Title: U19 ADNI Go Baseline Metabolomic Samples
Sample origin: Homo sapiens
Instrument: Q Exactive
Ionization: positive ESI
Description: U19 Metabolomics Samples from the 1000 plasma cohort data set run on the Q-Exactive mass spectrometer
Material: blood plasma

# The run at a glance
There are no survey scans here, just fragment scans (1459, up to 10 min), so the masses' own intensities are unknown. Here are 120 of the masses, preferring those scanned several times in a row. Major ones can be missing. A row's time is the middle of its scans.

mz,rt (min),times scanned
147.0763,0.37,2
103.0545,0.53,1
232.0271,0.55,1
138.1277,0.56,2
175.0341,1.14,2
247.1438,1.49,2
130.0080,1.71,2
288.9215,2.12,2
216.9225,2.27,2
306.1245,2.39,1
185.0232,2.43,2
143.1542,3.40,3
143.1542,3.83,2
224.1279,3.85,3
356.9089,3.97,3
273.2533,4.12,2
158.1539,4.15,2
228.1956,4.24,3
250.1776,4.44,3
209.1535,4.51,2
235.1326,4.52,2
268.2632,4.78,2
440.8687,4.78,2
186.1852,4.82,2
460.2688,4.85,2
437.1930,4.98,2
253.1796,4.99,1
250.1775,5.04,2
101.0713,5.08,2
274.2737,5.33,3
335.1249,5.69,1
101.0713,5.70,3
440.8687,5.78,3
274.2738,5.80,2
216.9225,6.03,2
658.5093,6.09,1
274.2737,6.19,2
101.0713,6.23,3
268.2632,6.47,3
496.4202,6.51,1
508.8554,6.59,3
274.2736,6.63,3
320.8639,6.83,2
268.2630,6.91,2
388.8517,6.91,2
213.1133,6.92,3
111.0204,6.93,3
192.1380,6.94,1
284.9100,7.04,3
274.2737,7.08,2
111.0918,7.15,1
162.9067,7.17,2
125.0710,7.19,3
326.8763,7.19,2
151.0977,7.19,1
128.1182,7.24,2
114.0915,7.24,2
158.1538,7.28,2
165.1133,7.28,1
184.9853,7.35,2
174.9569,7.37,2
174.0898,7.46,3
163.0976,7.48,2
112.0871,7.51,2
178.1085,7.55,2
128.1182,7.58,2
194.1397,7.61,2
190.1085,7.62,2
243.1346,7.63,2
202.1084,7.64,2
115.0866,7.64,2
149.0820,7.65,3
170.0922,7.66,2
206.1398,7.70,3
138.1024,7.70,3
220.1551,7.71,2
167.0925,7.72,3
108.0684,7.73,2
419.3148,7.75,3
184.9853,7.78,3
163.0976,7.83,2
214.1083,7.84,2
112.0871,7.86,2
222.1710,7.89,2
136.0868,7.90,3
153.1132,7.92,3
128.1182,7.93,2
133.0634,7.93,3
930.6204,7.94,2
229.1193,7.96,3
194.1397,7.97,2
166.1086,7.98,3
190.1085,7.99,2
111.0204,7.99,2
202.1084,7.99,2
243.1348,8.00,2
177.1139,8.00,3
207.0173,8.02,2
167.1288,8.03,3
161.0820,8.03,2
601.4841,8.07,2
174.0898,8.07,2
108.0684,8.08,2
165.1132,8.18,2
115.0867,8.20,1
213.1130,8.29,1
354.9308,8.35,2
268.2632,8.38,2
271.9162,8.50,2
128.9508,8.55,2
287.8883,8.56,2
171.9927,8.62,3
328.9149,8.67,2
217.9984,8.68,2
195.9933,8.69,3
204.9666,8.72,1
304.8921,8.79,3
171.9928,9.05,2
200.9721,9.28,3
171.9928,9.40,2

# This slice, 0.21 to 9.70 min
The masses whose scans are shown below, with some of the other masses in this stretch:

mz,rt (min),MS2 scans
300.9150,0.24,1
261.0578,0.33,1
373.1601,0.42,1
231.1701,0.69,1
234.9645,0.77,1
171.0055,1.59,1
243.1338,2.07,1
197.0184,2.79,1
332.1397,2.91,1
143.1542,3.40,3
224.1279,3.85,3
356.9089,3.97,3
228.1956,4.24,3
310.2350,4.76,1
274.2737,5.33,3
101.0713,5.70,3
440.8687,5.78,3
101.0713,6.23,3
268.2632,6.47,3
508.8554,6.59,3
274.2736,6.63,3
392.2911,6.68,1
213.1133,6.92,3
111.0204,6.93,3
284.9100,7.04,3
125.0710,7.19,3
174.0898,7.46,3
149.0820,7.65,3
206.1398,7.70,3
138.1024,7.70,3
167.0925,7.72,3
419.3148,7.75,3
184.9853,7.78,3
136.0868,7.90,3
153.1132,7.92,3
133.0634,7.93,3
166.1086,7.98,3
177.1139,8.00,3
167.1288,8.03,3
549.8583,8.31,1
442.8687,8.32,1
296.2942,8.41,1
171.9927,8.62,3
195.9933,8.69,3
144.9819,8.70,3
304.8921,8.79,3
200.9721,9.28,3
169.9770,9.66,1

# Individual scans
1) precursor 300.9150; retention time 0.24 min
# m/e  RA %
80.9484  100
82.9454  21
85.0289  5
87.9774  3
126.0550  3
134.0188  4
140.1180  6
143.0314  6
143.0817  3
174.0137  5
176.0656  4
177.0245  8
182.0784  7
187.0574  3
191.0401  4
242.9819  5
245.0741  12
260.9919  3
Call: Reads as inorganic or metal-containing ion. This scan alone may not settle the call. Estimated probability 0.78.

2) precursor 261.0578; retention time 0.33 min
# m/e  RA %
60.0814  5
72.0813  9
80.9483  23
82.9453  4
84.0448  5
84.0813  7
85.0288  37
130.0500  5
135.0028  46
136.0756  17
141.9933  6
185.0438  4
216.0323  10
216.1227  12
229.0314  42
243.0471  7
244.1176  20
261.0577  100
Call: Mass differences fit H2O to 243.0471, CH4O to 229.0314. By mass alone: 130.0500 C5H8NO3+, 85.0288 C4H5O2+. Possible markers: 85.0288 (the acylcarnitine marker). No confident formula. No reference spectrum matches.

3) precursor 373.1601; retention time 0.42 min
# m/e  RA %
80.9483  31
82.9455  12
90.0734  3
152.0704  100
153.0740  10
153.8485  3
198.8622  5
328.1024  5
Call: Likely formula C16H21NO8 ([M+NH4]+, ion C16H25N2O8+). Estimated probability 0.88.
Possible structures for C16H21NO8 [M+NH4]+ (probability): CCOC(=O)C1OC(Oc2ccc(NC(C)=O)cc2)C(O)C(O)C1O (in silico): 0.15; CC(=O)Nc1ccc(OC2OC(COC(C)=O)C(O)C(O)C2O)cc1: 0.07; other: 0.78
Annotated peaks: 152.0704 C8H10NO2+; 328.1024 C14H18NO8+ loss of C2H7N

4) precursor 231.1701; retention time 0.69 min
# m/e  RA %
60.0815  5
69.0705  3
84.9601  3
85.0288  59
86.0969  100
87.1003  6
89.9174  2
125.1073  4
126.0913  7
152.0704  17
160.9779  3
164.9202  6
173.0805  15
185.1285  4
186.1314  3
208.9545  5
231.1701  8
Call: Likely formula C11H22N2O3 ([M+H]+, ion C11H23N2O3+). Estimated probability 0.92. Likely class: Carboxylic acids and derivatives.
Possible structures for C11H22N2O3 [M+H]+ (probability): H-Ile-Val-OH, CCC(C)C(N)C(=O)NC(C(=O)O)C(C)C: 0.11; Leucylvaline, CC(C)CC(N)C(=O)NC(C(=O)O)C(C)C: 0.05; other: 0.84
Annotated peaks: 60.0815 C3H10N+; 85.0288 C4H5O2+; 86.0969 C5H12N+; 125.1073 C7H13N2+; 126.0913 C7H12NO+; 231.1701 precursor

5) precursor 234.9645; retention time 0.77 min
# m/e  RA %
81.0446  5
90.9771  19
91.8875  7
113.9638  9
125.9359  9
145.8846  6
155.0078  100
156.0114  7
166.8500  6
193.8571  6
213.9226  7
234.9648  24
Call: Mass differences fit SO3 to 155.0078. No confident formula. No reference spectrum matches.

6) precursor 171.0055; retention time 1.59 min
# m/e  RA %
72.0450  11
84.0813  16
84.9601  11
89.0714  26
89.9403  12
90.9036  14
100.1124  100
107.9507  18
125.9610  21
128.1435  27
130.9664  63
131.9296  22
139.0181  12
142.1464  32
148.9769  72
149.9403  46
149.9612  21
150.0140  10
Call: Reads as inorganic or metal-containing ion. Estimated probability 0.80.

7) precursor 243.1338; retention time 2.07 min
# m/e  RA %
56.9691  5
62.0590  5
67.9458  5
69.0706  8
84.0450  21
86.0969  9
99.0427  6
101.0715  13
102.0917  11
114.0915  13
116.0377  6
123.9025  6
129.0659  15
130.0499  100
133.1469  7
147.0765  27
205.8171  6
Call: Likely formula C11H18N2O4 ([M+H]+, ion C11H19N2O4+). Estimated probability 0.71. Likely class: Carboxylic acids and derivatives.
Annotated peaks: 69.0706 C5H9+; 84.0450 C4H6NO+; 86.0969 C5H12N+; 101.0715 C4H9N2O+; 102.0917 C5H12NO+; 114.0915 C6H12NO+; 129.0659 C5H9N2O2+; 130.0499 C5H8NO3+; 147.0765 C5H11N2O3+ loss of C6H8O

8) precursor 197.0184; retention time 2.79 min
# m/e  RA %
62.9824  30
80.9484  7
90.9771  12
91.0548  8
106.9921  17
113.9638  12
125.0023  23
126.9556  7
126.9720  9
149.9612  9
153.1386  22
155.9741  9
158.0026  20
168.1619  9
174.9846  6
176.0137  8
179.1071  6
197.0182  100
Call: No confident formula. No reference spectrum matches.

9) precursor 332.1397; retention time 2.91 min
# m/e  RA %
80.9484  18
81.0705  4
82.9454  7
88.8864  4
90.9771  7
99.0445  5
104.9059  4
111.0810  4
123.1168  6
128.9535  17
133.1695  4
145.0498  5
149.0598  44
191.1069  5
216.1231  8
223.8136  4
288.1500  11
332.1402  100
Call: Mass differences fit CO2 to 288.1500. By mass alone: 123.1168 C9H15+, 111.0810 C7H11O+, 99.0445 C5H7O2+. No confident formula. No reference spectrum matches.

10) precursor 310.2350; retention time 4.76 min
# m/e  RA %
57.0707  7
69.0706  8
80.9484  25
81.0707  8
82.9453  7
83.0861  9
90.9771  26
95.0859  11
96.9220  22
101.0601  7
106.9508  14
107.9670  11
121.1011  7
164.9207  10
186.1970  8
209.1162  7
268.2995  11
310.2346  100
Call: Composition C16H33NNaO3+; not identified further. Another ion of the same compound would help confirm this.

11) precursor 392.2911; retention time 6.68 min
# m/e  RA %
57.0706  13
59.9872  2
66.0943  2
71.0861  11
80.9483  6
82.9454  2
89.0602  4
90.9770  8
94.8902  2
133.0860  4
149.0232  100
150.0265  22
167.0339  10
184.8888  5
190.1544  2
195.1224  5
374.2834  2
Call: Tentative formulas, best first: C20H43NO4P+, score 0.20. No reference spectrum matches.

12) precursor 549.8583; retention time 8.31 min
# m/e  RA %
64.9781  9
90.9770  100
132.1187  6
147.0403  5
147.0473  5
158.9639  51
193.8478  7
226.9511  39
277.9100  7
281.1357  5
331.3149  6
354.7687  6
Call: Reads as inorganic or metal-containing ion. Estimated probability 0.80.

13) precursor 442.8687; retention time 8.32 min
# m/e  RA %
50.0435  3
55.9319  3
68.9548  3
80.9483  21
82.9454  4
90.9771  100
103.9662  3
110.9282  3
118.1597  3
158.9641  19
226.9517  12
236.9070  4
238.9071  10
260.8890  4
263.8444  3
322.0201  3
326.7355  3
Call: Reads as inorganic or metal-containing ion. Estimated probability 0.80.

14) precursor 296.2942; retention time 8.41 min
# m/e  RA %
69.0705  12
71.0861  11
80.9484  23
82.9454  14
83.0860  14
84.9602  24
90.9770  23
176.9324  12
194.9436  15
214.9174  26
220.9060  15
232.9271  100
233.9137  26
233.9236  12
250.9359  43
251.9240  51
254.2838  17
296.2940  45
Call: Best ion formula, uncertain: C19H38NO+. The call may need more than this one scan. Some main peaks are unassigned, so the spectrum may be mixed.

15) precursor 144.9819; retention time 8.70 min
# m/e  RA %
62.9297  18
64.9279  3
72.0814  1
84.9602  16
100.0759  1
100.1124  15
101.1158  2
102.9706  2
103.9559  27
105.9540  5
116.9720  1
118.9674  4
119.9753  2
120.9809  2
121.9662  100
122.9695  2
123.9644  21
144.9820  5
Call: Reads as inorganic or metal-containing ion. Estimated probability 0.80.

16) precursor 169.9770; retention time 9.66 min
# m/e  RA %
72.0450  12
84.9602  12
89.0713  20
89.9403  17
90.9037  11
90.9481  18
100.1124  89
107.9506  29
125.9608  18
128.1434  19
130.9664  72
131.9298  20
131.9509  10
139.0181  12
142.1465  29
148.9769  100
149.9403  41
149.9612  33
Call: Probably not a sample metabolite as such: iron adduct ion, FeC4H6N2O2+. Estimated probability 0.97.

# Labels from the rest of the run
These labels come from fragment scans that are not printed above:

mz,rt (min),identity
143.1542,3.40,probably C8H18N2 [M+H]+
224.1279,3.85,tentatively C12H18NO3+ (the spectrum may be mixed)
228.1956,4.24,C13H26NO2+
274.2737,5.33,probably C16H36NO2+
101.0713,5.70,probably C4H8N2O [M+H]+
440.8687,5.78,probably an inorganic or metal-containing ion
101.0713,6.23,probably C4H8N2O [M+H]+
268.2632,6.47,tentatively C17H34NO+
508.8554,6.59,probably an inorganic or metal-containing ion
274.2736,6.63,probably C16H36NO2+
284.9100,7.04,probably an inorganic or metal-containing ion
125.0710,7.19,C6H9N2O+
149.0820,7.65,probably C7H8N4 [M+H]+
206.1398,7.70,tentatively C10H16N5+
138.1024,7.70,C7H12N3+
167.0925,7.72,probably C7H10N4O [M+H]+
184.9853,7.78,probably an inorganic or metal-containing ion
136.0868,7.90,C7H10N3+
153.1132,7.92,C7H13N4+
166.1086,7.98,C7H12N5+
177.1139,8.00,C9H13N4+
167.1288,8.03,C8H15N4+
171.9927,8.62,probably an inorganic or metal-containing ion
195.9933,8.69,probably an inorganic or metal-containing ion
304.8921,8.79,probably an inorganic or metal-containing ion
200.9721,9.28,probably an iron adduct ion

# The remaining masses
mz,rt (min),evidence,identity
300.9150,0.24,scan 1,probably an inorganic or metal-containing ion
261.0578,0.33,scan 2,unknown
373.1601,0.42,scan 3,probably C16H21NO8 [M+NH4]+
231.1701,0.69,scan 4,probably C11H22N2O3 [M+H]+
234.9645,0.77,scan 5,unknown
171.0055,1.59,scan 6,probably an inorganic or metal-containing ion
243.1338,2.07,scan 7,probably C11H18N2O4 [M+H]+
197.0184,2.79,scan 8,unknown
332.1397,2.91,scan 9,unknown
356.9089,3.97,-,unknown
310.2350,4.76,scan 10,probably C16H33NNaO3+
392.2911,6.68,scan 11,unknown
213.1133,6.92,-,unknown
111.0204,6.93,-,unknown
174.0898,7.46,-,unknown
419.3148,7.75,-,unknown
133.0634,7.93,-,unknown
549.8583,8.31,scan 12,probably an inorganic or metal-containing ion
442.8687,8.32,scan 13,probably an inorganic or metal-containing ion
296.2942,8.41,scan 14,tentatively C19H38NO+ (the spectrum may be mixed)
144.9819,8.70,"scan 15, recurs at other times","probably an inorganic or metal-containing ion (perhaps background, or a peak's tail)"
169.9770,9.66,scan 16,probably an iron adduct ion